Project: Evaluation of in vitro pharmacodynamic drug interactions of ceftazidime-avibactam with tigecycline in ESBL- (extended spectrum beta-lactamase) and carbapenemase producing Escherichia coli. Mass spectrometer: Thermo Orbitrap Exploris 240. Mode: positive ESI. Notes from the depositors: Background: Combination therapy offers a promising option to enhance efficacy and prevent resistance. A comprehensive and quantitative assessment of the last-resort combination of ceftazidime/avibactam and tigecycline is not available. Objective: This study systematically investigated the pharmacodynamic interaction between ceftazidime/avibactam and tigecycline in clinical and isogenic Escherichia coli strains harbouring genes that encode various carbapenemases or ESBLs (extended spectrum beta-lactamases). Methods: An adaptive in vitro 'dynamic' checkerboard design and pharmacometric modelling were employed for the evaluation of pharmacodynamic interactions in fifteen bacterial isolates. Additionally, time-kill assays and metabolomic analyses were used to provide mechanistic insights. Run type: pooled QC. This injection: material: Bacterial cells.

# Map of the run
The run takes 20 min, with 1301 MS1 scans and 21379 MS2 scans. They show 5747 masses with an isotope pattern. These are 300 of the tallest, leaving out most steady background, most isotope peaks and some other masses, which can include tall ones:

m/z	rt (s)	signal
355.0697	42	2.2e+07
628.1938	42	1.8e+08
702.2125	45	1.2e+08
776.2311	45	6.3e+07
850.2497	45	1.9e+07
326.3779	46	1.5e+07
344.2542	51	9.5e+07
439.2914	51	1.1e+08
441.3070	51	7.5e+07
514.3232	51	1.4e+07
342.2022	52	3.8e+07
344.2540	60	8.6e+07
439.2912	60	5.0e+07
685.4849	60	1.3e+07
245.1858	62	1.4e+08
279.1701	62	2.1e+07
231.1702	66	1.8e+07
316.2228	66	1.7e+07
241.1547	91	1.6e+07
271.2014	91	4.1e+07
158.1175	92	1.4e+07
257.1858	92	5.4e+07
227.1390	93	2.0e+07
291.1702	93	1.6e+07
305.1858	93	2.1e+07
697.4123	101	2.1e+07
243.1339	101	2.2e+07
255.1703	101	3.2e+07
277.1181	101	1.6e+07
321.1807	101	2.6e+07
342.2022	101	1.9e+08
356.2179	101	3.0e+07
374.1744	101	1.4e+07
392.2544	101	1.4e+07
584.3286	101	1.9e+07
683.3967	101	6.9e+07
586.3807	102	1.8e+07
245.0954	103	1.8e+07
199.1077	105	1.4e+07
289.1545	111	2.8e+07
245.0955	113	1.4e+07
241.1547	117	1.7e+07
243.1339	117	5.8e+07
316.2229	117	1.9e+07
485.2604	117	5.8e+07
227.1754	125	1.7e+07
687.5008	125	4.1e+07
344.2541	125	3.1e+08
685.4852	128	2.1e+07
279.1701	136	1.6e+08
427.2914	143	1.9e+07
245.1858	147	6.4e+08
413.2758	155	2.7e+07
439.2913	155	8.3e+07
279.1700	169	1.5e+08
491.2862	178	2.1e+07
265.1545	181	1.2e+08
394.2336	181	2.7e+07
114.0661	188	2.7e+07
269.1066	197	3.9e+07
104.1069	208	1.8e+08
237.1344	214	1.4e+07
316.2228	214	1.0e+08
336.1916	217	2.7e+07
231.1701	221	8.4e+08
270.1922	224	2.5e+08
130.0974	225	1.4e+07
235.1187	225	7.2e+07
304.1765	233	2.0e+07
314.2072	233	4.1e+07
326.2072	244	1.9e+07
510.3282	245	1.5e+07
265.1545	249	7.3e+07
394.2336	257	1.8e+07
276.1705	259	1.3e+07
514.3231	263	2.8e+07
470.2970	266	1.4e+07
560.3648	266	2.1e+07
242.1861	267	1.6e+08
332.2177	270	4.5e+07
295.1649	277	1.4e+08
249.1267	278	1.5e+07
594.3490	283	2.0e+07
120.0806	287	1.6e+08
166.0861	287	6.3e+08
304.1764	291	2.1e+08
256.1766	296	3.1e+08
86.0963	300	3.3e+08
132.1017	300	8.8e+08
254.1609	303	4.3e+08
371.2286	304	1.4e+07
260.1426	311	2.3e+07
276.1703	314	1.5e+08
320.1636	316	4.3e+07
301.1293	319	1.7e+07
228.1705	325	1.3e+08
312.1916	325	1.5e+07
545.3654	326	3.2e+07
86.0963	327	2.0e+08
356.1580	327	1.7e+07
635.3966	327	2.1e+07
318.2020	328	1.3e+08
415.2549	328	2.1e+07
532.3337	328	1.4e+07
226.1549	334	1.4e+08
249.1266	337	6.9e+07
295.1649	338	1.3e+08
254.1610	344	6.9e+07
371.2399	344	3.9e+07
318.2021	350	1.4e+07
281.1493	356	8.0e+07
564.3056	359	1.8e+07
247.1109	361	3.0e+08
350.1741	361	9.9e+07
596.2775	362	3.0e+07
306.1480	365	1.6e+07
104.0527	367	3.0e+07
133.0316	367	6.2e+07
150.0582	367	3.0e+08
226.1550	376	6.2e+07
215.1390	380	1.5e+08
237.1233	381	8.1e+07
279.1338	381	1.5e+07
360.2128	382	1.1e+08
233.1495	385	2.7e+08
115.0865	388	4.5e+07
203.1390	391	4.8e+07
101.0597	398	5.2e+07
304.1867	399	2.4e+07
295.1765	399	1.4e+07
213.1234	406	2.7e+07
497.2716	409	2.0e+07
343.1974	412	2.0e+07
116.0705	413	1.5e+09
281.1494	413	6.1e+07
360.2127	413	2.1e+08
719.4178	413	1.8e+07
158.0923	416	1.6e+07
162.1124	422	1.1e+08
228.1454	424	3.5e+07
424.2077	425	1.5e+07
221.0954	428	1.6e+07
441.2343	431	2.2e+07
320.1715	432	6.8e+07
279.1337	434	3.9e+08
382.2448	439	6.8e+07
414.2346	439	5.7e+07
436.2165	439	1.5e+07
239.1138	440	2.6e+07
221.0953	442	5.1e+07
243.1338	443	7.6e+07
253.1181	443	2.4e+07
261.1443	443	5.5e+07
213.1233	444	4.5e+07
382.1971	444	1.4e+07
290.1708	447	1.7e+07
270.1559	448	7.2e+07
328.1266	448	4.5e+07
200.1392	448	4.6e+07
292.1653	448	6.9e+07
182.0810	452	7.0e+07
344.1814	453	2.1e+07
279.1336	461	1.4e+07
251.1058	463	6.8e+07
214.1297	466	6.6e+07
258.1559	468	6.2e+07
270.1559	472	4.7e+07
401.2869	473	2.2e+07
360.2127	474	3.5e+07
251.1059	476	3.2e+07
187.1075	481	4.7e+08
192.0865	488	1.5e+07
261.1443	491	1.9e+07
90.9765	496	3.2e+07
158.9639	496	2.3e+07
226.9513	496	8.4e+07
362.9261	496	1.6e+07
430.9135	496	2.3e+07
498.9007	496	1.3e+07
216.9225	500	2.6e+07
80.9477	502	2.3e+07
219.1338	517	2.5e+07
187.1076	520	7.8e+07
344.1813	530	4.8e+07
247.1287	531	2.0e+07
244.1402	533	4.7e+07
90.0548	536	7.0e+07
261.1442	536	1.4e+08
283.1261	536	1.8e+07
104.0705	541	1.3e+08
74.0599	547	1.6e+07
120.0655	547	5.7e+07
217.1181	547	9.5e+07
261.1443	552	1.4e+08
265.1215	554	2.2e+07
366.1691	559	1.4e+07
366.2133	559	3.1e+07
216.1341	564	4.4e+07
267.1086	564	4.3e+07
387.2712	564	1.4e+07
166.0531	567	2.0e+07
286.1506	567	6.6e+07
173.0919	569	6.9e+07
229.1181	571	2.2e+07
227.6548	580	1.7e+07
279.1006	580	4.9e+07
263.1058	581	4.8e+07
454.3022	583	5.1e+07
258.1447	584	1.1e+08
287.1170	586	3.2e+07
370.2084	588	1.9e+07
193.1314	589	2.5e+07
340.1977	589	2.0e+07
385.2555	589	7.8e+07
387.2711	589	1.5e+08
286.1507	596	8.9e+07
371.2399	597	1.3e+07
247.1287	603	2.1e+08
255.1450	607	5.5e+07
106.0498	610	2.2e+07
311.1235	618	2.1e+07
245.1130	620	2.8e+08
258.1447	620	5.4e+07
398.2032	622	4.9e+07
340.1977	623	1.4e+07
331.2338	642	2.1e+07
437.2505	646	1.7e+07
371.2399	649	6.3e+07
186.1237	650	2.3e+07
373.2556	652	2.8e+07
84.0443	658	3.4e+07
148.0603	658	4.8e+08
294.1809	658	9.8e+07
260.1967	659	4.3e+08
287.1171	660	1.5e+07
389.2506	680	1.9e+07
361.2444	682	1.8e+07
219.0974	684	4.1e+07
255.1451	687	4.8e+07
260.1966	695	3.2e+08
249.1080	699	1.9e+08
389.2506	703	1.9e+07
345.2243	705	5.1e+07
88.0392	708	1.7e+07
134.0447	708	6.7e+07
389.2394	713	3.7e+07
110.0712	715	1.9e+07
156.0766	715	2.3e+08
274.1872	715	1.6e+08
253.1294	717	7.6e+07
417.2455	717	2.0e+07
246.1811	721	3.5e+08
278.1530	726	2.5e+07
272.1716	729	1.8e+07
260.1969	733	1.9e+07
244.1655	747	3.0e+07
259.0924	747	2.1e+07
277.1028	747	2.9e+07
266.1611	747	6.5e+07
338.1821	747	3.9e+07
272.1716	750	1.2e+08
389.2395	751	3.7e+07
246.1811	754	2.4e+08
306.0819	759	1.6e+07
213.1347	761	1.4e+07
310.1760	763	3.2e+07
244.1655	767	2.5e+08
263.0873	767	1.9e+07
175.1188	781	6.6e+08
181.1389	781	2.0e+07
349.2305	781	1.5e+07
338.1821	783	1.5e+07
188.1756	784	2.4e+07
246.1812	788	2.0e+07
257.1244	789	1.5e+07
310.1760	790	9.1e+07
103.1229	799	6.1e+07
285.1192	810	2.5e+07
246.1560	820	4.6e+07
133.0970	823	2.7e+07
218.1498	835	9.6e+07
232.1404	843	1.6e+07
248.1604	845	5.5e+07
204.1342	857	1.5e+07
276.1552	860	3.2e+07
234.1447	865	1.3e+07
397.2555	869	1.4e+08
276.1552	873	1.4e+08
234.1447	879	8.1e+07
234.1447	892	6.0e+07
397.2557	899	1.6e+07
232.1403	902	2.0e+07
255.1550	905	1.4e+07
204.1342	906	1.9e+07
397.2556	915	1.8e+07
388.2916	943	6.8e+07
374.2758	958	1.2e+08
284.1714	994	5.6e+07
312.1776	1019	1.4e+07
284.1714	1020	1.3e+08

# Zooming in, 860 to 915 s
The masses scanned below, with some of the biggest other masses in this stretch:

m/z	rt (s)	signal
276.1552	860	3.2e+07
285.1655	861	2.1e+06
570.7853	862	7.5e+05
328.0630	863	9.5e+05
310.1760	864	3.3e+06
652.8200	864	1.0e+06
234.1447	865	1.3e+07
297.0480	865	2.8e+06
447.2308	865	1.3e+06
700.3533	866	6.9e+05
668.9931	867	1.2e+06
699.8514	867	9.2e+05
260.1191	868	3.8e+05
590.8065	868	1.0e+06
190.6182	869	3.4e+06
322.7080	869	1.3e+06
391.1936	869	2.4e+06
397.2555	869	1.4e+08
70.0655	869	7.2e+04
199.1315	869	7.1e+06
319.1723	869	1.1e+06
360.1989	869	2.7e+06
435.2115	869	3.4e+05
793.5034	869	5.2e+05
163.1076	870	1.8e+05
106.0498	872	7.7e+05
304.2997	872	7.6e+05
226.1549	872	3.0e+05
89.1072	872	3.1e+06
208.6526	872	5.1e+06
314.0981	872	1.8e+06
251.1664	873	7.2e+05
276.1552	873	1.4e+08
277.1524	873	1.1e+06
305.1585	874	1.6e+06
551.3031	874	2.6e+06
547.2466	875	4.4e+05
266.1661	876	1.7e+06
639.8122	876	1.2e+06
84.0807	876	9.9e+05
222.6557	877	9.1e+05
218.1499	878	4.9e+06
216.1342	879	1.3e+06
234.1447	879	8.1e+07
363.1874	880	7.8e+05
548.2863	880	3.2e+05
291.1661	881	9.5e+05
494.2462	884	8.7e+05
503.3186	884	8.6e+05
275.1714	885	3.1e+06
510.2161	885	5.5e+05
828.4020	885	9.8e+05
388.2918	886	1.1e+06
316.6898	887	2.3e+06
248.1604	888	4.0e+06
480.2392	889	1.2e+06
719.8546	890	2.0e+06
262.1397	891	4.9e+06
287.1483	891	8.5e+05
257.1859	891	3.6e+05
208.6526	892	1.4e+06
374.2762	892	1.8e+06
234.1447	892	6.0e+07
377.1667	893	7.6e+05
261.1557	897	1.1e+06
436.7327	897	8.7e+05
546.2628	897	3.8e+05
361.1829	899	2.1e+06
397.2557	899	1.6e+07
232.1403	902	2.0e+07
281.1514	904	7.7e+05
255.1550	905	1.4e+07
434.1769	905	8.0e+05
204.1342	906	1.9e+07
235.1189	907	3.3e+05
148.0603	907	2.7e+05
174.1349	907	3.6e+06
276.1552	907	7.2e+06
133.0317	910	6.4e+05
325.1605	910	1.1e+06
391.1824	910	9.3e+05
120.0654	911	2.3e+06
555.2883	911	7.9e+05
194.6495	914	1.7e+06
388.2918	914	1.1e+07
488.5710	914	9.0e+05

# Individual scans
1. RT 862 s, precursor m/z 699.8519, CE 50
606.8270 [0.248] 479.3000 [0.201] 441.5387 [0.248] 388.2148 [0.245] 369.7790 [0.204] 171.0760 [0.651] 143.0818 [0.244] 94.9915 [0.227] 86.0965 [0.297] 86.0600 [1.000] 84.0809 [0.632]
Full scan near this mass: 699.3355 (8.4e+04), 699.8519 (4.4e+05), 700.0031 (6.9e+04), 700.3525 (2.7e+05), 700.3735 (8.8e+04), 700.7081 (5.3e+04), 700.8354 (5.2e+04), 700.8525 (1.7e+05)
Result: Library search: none. Formula: undetermined. Small ions: 171.0760 C7H11N2O3+, 143.0818 C6H11N2O2+, 86.0965 C5H12N+, 86.0600 C4H8NO+, 84.0809 C5H10N+.

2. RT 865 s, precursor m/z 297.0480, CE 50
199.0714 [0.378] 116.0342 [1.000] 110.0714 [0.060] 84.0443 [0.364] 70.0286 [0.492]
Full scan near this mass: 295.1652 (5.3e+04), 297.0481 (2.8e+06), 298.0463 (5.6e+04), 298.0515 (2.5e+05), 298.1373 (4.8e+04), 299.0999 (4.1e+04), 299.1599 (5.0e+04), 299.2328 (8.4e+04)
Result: Best ion formula, uncertain: C8H14N2O8P+.
Fragment ions:
- m/z 70.0286 C3H4NO+
- m/z 84.0443 C4H6NO+
- m/z 116.0342 C4H6NO3+
- m/z 199.0714 C8H11N2O4+
Possible structures for C8H13N2O8P [M+H]+ (probability):
- 0.16 O=C1CCC(C(=O)NC(COP(=O)(O)O)C(=O)O)N1 (in silico)
- 0.84 none of these

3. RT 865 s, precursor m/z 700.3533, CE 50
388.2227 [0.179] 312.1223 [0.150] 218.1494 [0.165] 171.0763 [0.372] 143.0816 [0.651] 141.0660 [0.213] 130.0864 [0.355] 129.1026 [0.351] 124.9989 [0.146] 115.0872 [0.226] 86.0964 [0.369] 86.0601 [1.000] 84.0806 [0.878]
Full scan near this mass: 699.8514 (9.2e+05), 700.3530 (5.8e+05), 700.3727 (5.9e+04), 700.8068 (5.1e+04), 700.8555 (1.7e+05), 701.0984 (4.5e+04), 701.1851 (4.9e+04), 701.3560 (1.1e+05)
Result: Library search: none. Formula: undetermined. Small ions: 171.0763 C7H11N2O3+, 143.0816 C6H11N2O2+, 141.0660 C6H9N2O2+, 130.0864 C6H12NO2+, 129.1026 C6H13N2O+, 86.0964 C5H12N+, 86.0601 C4H8NO+, 84.0806 C5H10N+.

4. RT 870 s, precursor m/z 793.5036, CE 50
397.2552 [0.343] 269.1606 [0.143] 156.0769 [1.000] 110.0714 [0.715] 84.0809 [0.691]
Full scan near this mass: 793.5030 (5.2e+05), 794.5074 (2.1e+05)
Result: Best ion formula, uncertain: C36H65N12O8+. Likely class: Polypeptides.
Fragment ions:
- m/z 84.0809 C5H10N+
- m/z 110.0714 C5H8N3+
- m/z 156.0769 C6H10N3O2+
- m/z 269.1606 C12H21N4O3+

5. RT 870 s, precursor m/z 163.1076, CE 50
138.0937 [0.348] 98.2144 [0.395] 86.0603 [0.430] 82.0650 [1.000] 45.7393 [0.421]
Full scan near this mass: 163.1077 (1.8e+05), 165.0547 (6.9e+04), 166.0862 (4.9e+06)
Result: C6H15N2O3+; most likely C6H14N2O3 as [M+H]+. No structure assigned.
Fragment ions:
- m/z 82.0650 C5H8N+
- m/z 86.0603 C4H8NO+
Possible structures for C6H14N2O3 [M+H]+ (probability):
- 0.08 Bacillosamine, CC1OC(O)C(N)C(O)C1N
- 0.04 5-hydroxylysine, NCC(O)CCC(N)C(=O)O
- 0.88 none of these

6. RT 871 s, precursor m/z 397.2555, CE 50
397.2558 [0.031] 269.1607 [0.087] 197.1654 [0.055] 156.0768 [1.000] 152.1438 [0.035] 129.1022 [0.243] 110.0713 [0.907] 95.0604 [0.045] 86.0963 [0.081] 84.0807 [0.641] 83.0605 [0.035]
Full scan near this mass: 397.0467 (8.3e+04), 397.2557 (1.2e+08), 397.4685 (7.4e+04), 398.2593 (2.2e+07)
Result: [M+H]+ of C18H32N6O4; a weak lead is CC(C)CC(NC(=O)C(Cc1cnc[nH]1)NC(=O)C(N)CCCCN)C(=O)O or something close to it. Likely class: Polypeptides.
Fragment ions:
- m/z 84.0807 C5H10N+
- m/z 86.0963 C5H12N+
- m/z 95.0604 C5H7N2+
- m/z 110.0713 C5H8N3+
- m/z 129.1022 C6H13N2O+
- m/z 156.0768 C6H10N3O2+
- m/z 197.1654 C11H21N2O+
- m/z 269.1607 C12H21N4O3+
- m/z 397.2558 precursor

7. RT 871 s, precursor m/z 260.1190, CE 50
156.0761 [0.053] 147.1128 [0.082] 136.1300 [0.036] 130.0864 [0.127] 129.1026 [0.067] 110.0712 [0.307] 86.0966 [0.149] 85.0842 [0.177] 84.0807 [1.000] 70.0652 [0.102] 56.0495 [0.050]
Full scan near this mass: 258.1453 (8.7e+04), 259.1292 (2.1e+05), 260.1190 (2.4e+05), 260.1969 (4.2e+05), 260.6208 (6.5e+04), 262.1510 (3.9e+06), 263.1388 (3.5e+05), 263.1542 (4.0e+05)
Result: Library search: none. Formula: undetermined. Small ions: 147.1128 C6H15N2O2+, 129.1026 C6H13N2O+, 110.0712 C5H8N3+, 70.0652 C4H8N+. The spectrum may be mixed.

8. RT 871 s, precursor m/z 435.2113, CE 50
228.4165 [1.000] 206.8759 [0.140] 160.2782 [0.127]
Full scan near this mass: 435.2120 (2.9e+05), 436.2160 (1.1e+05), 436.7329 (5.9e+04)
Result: Elutes with scan 6, and together they fit one molecule, C18H32N6O4, as [M+H]+ there and [M+K]+ here. So this ion is probably C18H32KN6O4+.

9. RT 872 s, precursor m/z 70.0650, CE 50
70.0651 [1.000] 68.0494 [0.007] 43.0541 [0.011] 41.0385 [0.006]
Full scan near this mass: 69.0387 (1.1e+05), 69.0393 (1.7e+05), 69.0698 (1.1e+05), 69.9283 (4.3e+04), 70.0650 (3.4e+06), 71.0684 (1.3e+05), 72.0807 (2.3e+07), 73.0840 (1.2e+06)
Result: Ion formula C4H8N+; adduct and structure open.
Fragment ions:
- m/z 41.0385 C3H5+
- m/z 43.0541 C3H7+
- m/z 70.0651 precursor

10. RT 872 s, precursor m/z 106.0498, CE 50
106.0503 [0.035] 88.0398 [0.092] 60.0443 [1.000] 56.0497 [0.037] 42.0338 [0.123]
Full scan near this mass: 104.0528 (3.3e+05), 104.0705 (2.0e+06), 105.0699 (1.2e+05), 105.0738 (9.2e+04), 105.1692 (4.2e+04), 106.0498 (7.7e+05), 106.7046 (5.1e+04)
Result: Likely SERINE, NC(CO)C(=O)O (C3H7NO3, [M+H]+).
Fragment ions:
- m/z 42.0338 C2H4N+
- m/z 60.0443 C2H6NO+
- m/z 88.0398 C3H6NO2+
- m/z 106.0503 precursor
Possible structures for C3H7NO3 [M+H]+ (probability):
- 0.72 SERINE, NC(CO)C(=O)O
- 0.28 none of these

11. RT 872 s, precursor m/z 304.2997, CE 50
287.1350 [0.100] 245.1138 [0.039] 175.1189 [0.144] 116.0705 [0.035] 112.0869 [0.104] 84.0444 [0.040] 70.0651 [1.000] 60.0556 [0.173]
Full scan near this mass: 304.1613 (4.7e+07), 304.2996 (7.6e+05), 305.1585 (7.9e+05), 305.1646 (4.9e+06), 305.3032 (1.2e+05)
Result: [M]+ of C21H38N; a weak lead is Benzododecinium, CCCCCCCCCCCC[N+](C)(C)Cc1ccccc1 or something close to it. The spectrum may be mixed.
Fragment ions:
- m/z 70.0651 C4H8N+

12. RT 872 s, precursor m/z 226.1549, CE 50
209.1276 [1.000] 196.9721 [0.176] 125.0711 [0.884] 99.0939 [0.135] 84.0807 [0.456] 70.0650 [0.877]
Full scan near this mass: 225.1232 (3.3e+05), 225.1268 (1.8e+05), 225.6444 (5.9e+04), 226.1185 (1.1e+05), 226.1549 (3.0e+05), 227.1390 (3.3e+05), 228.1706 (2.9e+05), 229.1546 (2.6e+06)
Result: C11H20N3O2+; most likely C11H19N3O2 as [M+H]+. No structure assigned.
Fragment ions:
- m/z 70.0650 C4H8N+
- m/z 84.0807 C5H10N+
- m/z 125.0711 C6H9N2O+
- m/z 209.1276 C11H17N2O2+

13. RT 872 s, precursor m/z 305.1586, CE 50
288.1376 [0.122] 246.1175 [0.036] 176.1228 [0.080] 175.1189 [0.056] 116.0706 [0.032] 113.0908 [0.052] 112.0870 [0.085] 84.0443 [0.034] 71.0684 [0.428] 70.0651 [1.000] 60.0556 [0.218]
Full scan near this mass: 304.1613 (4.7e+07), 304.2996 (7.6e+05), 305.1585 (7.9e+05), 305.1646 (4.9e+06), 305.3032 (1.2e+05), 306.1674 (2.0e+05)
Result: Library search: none. Formula: undetermined. Small ions: 112.0870 C5H10N3+, 70.0651 C4H8N+. The spectrum may be mixed.

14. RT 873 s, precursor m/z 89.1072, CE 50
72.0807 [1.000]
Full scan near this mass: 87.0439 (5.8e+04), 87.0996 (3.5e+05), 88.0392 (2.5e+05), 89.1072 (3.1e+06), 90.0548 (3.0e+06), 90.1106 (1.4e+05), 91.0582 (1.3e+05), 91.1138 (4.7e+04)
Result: [M+H]+ of C4H12N2; best candidate, uncertain: Putrescine, NCCCCN. Likely class: Organonitrogen compounds.
Fragment ions:
- m/z 72.0807 C4H10N+
Possible structures for C4H12N2 [M+H]+ (probability):
- 0.66 Putrescine, NCCCCN
- 0.11 N-Ethylethylenediamine, CCNCCN
- 0.23 none of these

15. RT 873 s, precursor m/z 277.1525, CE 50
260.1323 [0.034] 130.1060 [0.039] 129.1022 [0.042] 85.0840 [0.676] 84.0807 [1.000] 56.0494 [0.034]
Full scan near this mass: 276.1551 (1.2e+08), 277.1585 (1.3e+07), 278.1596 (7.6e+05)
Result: Best ion formula, uncertain: C13H22N2NaO3+. Another ion of the same compound would help confirm this. The spectrum may be mixed.
Fragment ions:
- m/z 84.0807 C5H10N+
- m/z 129.1022 C6H13N2O+

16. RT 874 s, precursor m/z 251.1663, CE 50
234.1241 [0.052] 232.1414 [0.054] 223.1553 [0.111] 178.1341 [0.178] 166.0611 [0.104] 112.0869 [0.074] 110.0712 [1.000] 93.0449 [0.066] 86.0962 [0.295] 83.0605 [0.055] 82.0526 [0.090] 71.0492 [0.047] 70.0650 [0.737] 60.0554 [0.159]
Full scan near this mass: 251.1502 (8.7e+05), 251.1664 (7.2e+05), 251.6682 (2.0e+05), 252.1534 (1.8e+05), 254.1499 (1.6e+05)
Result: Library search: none. Formula: undetermined. The spectrum may be mixed.

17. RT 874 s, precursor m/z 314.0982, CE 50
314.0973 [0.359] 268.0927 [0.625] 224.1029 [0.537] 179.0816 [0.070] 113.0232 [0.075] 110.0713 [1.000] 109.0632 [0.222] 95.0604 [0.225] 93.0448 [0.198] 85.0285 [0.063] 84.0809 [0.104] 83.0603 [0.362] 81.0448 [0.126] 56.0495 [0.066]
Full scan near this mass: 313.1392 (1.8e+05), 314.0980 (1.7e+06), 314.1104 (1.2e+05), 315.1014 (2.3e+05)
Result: C12H16N3O7+; most likely C12H15N3O7 as [M+H]+. No structure assigned. Likely class: Carboxylic acids and derivatives.
Fragment ions:
- m/z 56.0495 C3H6N+
- m/z 81.0448 C4H5N2+
- m/z 83.0603 C4H7N2+
- m/z 84.0809 C5H10N+
- m/z 85.0285 C4H5O2+
- m/z 93.0448 C5H5N2+
- m/z 95.0604 C5H7N2+
- m/z 109.0632 C5H7N3+•
- m/z 110.0713 C5H8N3+
- m/z 113.0232 C5H5O3+
- m/z 179.0816 C9H11N2O2+
- m/z 224.1029 C10H14N3O3+
- m/z 268.0927 C11H14N3O5+
- m/z 314.0973 precursor

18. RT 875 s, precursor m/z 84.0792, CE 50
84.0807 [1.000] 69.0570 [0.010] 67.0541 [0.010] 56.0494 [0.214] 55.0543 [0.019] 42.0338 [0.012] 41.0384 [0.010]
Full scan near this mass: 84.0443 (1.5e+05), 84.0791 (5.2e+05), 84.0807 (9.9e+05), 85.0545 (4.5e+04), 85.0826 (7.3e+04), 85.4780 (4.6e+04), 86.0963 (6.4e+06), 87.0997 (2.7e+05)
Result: C5H10N+; most likely C5H9N as [M+H]+. No structure assigned.
Fragment ions:
- m/z 41.0384 C3H5+
- m/z 42.0338 C2H4N+
- m/z 55.0543 C4H7+
- m/z 56.0494 C3H6N+
- m/z 67.0541 C5H7+
- m/z 84.0807 precursor
Possible structures for C5H9N [M+H]+ (probability):
- 0.11 Pentanenitrile, CCCCC#N
- 0.05 2-ethyl-3-methyl-2H-azirine, CCC1N=C1C
- 0.05 2-Methylbutyronitrile, CCC(C)C#N
- 0.79 none of these

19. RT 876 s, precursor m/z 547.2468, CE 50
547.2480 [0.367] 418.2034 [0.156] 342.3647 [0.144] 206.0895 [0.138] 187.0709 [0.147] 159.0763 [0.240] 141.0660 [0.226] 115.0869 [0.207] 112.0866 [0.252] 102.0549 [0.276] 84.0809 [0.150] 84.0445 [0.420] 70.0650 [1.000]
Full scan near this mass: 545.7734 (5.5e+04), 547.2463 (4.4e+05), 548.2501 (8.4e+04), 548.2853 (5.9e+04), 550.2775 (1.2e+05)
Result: C20H35N8O10+; most likely C20H34N8O10 as [M+H]+. No structure assigned.
Fragment ions:
- m/z 70.0650 C4H8N+
- m/z 84.0445 C4H6NO+
- m/z 84.0809 C5H10N+
- m/z 102.0549 C4H8NO2+
- m/z 112.0866 C5H10N3+
- m/z 115.0869 C5H11N2O+
- m/z 141.0660 C6H9N2O2+
- m/z 159.0763 C6H11N2O3+
- m/z 187.0709 C7H11N2O4+
- m/z 418.2034 C15H28N7O7+
- m/z 547.2480 precursor

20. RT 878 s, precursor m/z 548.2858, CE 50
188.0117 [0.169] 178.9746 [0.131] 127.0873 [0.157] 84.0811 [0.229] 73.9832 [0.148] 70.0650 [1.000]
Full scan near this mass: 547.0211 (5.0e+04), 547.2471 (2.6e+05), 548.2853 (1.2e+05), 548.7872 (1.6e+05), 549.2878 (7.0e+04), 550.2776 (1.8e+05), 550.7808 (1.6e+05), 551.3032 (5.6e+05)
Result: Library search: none. Formula: undetermined. Small ions: 84.0811 C5H10N+, 70.0650 C4H8N+.

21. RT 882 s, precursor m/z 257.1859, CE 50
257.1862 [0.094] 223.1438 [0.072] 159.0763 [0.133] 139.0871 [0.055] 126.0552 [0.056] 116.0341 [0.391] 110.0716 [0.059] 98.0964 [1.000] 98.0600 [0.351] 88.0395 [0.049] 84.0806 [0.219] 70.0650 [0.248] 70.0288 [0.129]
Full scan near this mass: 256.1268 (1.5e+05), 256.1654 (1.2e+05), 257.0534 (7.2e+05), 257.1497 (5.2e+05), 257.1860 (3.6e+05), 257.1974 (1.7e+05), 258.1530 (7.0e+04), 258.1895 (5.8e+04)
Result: Best ion formula, uncertain: C13H25N2O3+. The spectrum may be mixed.
Fragment ions:
- m/z 70.0288 C3H4NO+
- m/z 70.0650 C4H8N+
- m/z 84.0806 C5H10N+
- m/z 88.0395 C3H6NO2+
- m/z 98.0600 C5H8NO+
- m/z 98.0964 C6H12N+
- m/z 116.0341 C4H6NO3+
- m/z 126.0552 C6H8NO2+
- m/z 139.0871 C7H11N2O+
- m/z 159.0763 C6H11N2O3+
- m/z 223.1438 C12H19N2O2+
- m/z 257.1862 precursor

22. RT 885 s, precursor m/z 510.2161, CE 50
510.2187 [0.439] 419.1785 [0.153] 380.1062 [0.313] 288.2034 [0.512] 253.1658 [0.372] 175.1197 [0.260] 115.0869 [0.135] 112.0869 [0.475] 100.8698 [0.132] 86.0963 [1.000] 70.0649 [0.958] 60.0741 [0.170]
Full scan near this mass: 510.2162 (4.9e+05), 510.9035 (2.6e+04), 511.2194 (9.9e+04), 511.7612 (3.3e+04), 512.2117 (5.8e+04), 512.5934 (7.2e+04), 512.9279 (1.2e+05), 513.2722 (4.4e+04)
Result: C18H36N7O6S2+; most likely C18H35N7O6S2 as [M+H]+. No structure assigned.
Fragment ions:
- m/z 70.0649 C4H8N+
- m/z 86.0963 C5H12N+
- m/z 112.0869 C5H10N3+
- m/z 115.0869 C5H11N2O+
- m/z 175.1197 C6H15N4O2+
- m/z 253.1658 C12H21N4O2+
- m/z 288.2034 C12H26N5O3+
- m/z 380.1062 C12H22N5O5S2+
- m/z 419.1785 C17H31N4O4S2+
- m/z 510.2187 precursor
Possible structures for C18H35N7O6S2 [M+H]+ (probability):
- 0.14 CC(C)CC(N)C(=O)NC(CCCNC(=N)N)C(=O)NC(CSSCC(N)C(=O)O)C(=O)O (in silico)
- 0.07 CCC(C)C(N)C(=O)NC(CCCNC(=N)N)C(=O)NC(CSSCC(N)C(=O)O)C(=O)O (in silico)
- 0.79 none of these

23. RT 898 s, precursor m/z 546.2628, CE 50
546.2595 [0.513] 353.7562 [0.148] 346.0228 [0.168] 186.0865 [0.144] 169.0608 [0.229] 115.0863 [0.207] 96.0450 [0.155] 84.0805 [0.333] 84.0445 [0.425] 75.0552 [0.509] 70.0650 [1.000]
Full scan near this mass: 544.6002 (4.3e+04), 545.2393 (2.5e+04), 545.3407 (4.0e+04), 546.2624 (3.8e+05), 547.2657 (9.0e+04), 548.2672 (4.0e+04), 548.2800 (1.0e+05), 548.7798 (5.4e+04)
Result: C29H33FN7O3+ fits the precursor's mass; [M+H]+ of C29H32FN7O3. Structure not assigned.
Fragment ions:
- m/z 70.0650 C4H8N+
- m/z 75.0552 C2H7N2O+
- m/z 84.0445 C4H6NO+
- m/z 84.0805 C5H10N+
- m/z 115.0863 C5H11N2O+
- m/z 169.0608 C7H9N2O3+
- m/z 186.0865 C7H12N3O3+
- m/z 546.2595 precursor

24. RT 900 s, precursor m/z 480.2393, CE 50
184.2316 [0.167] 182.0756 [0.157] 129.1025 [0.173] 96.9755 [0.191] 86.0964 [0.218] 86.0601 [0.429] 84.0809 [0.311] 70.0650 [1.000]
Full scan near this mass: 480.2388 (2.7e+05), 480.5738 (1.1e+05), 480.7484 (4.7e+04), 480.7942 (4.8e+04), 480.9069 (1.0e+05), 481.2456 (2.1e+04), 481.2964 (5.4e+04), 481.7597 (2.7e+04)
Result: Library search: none. Formula: undetermined. Small ions: 129.1025 C6H13N2O+, 86.0964 C5H12N+, 86.0601 C4H8NO+, 84.0809 C5H10N+, 70.0650 C4H8N+.

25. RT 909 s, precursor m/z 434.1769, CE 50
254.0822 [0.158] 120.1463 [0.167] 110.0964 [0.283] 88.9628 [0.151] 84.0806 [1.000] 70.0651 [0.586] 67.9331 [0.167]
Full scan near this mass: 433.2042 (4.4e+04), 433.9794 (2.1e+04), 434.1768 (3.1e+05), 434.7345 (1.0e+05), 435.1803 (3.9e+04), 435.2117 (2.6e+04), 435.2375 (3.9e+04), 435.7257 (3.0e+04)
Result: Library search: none. Formula candidates: C24H27F3NOS+ 0.32. Small ions: 110.0964 C7H12N+, 84.0806 C5H10N+, 70.0651 C4H8N+.

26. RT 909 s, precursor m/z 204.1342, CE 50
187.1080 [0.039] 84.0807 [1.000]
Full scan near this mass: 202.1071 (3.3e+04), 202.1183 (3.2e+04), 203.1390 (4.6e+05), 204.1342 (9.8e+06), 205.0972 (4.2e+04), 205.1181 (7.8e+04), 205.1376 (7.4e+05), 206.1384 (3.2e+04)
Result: [M+H]+ of C8H17N3O3; a weak lead is lysylglycine, NCCCCC(N)C(=O)NCC(=O)O or something close to it.
Fragment ions:
- m/z 84.0807 C5H10N+

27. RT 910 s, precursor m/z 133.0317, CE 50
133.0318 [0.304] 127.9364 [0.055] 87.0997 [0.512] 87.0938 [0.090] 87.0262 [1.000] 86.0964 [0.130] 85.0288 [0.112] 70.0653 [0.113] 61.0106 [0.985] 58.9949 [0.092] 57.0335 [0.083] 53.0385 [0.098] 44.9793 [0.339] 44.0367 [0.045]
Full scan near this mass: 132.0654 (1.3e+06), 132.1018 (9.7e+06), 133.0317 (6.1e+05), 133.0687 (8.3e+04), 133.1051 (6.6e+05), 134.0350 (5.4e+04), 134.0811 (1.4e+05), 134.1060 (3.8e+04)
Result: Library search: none. Formula: undetermined. Mass differences fit CH2O2 to 87.0262. Small ions: 85.0288 C4H5O2+, 57.0335 C3H5O+, 53.0385 C4H5+. The spectrum may be mixed.

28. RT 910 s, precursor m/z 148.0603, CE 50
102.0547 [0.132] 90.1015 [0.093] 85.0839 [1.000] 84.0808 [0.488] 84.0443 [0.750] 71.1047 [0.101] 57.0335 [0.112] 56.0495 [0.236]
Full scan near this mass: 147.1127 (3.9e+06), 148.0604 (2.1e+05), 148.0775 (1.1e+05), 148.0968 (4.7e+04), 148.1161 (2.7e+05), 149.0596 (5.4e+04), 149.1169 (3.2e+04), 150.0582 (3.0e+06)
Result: Ion formula C5H10NO4+; adduct and structure open. May be an in-source fragment. The spectrum may be mixed.

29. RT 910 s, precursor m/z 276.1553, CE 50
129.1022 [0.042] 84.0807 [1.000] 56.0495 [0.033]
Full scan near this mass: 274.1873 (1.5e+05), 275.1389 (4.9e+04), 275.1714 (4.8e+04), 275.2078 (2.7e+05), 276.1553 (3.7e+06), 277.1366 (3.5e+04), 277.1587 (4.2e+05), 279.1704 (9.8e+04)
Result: [M+H]+ of C11H21N3O5; a weak lead is lysylglutamic acid, NCCCCC(N)C(=O)NC(CCC(=O)O)C(=O)O or something close to it.
Fragment ions:
- m/z 84.0807 C5H10N+
- m/z 129.1022 C6H13N2O+

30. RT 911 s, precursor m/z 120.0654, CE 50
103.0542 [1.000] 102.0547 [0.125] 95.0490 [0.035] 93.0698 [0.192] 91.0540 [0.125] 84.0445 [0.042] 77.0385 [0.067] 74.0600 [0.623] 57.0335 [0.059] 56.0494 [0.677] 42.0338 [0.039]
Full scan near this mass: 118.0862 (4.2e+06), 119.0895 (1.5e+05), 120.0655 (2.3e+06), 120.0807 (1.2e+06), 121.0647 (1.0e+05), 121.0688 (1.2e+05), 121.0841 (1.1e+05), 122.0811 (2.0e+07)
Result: Ion formula C4H10NO3+; adduct and structure open. Likely class: Carboxylic acids and derivatives.
Fragment ions:
- m/z 56.0494 C3H6N+
- m/z 57.0335 C3H5O+
- m/z 74.0600 C3H8NO+
- m/z 84.0445 C4H6NO+
- m/z 102.0547 C4H8NO2+

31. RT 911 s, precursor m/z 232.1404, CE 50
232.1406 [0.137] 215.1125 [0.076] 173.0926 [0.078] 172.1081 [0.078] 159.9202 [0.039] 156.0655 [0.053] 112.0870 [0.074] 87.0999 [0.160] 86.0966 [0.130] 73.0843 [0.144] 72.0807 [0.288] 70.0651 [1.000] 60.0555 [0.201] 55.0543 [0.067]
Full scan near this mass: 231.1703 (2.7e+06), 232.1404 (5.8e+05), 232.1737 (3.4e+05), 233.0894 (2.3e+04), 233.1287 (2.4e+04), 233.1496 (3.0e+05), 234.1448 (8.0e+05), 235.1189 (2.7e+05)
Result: [M+H]+ of C8H17N5O3; a weak lead is Arginylglycine, N=C(N)NCCCC(N)C(=O)NCC(=O)O or something close to it. Likely class: Carboxylic acids and derivatives.
Fragment ions:
- m/z 55.0543 C4H7+
- m/z 70.0651 C4H8N+
- m/z 72.0807 C4H10N+
- m/z 86.0966 C5H12N+
- m/z 112.0870 C5H10N3+
- m/z 172.1081 C7H14N3O2+
- m/z 173.0926 C7H13N2O3+
- m/z 232.1406 precursor

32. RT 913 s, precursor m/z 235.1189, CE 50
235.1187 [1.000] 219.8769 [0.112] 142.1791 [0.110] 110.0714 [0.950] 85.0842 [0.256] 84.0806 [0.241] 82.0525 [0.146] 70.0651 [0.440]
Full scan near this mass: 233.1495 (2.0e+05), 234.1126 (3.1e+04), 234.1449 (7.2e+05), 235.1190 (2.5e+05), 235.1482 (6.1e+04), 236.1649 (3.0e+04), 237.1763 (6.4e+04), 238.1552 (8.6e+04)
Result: Likely Cyclo(his-pro), O=C1C(Cc2cnc[nH]2)N=C(O)C2CCCN12 (C11H14N4O2, [M+H]+).
Fragment ions:
- m/z 70.0651 C4H8N+ pyrrolinium (proline/pyrrolidine immonium)
- m/z 84.0806 C5H10N+
- m/z 110.0714 C5H8N3+ histidine immonium
- m/z 235.1187 precursor
Possible structures for C11H14N4O2 [M+H]+ (probability):
- 0.88 Cyclo(his-pro), O=C1C(Cc2cnc[nH]2)N=C(O)C2CCCN12
- 0.12 none of these

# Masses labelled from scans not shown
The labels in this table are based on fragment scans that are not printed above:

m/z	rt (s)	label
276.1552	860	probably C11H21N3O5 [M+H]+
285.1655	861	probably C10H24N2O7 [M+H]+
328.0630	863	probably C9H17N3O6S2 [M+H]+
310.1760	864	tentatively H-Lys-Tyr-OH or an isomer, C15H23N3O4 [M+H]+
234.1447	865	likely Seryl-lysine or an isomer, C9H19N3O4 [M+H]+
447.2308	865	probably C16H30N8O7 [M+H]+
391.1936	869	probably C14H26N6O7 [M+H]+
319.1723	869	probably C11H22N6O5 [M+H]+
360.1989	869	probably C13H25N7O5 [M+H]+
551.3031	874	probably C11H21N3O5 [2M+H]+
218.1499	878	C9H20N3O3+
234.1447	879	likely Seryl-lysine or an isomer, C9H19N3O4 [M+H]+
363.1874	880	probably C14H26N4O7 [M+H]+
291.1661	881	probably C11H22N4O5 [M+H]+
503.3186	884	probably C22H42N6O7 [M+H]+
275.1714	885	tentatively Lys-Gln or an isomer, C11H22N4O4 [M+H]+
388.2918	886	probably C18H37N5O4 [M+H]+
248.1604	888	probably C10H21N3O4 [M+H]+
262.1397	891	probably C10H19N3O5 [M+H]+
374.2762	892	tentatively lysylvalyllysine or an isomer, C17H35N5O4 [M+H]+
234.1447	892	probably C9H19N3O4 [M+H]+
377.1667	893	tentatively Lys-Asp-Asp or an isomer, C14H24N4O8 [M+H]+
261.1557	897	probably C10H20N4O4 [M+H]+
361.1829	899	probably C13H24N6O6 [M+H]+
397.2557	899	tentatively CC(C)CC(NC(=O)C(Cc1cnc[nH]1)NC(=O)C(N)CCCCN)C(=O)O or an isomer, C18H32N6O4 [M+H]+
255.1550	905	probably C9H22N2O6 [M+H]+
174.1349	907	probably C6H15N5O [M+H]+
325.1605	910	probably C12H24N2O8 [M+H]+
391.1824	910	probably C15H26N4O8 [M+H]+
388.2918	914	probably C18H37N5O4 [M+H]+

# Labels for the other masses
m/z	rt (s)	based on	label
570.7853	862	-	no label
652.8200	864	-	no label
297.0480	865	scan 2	tentatively C8H14N2O8P+
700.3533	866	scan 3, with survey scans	probably an isotope peak of 699.8514
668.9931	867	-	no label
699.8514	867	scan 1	no label
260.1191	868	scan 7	no label
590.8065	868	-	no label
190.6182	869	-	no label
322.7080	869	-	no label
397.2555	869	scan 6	tentatively CC(C)CC(NC(=O)C(Cc1cnc[nH]1)NC(=O)C(N)CCCCN)C(=O)O or an isomer, C18H32N6O4 [M+H]+
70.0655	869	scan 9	C4H8N+
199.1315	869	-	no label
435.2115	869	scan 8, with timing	probably [M+K]+ of the molecule that gives 397.2555 (C18H32N6O4)
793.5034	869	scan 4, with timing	probably [2M+H]+ of the molecule that gives 397.2555 (C18H32N6O4)
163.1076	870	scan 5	probably C6H14N2O3 [M+H]+
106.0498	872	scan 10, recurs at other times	likely SERINE, C3H7NO3 [M+H]+ (perhaps background, or a peak's tail)
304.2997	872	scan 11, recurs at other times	tentatively Benzododecinium or an isomer, C21H38N [M]+ (the spectrum may be mixed), usually a lab contaminant (perhaps background, or a peak's tail)
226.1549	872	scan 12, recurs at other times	probably C11H19N3O2 [M+H]+ (perhaps background, or a peak's tail)
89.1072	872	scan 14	tentatively Putrescine, C4H12N2 [M+H]+
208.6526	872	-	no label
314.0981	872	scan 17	probably C12H15N3O7 [M+H]+
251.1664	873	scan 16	no label
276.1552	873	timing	probably [M+H]+ of the molecule that gives 551.3031 (C11H21N3O5)
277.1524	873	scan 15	tentatively C13H22N2NaO3+ (the spectrum may be mixed)
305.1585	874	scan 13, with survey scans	probably an isotope peak of 304.1613
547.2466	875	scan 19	probably C20H34N8O10 [M+H]+
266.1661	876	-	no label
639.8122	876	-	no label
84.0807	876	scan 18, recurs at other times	probably C5H9N [M+H]+ (perhaps background, or a peak's tail)
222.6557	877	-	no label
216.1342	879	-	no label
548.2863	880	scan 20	no label
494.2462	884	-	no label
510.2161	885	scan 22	probably C18H35N7O6S2 [M+H]+
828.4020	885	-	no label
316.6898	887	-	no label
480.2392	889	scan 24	no label
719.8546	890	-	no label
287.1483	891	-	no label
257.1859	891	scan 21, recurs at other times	tentatively C13H25N2O3+ (the spectrum may be mixed) (perhaps background, or a peak's tail)
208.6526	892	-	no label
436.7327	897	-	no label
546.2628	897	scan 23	probably C29H32FN7O3 [M+H]+
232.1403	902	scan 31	tentatively Arginylglycine or an isomer, C8H17N5O3 [M+H]+
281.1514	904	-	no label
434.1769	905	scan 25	no label
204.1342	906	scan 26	tentatively lysylglycine or an isomer, C8H17N3O3 [M+H]+
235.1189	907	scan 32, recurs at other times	likely Cyclo(his-pro), C11H14N4O2 [M+H]+ (perhaps background, or a peak's tail)
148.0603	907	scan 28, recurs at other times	probably C5H10NO4+ (the spectrum may be mixed) (perhaps background, or a peak's tail)
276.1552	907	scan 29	tentatively lysylglutamic acid or an isomer, C11H21N3O5 [M+H]+
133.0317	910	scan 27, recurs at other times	no label (perhaps background, or a peak's tail)
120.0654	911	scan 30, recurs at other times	C4H10NO3+ (perhaps background, or a peak's tail)
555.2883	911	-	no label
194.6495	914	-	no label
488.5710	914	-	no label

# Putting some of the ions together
- At 869 s, 3 masses probably come from one molecule, tentatively CC(C)CC(NC(=O)C(Cc1cnc[nH]1)NC(=O)C(N)CCCCN)C(=O)O or an isomer (C18H32N6O4): 397.2555 [M+H]+, 435.2115 [M+K]+ and 793.5034 [2M+H]+.
- At 874 s, 2 masses probably come from one molecule, C11H21N3O5: 551.3031 [2M+H]+ and 276.1552 [M+H]+.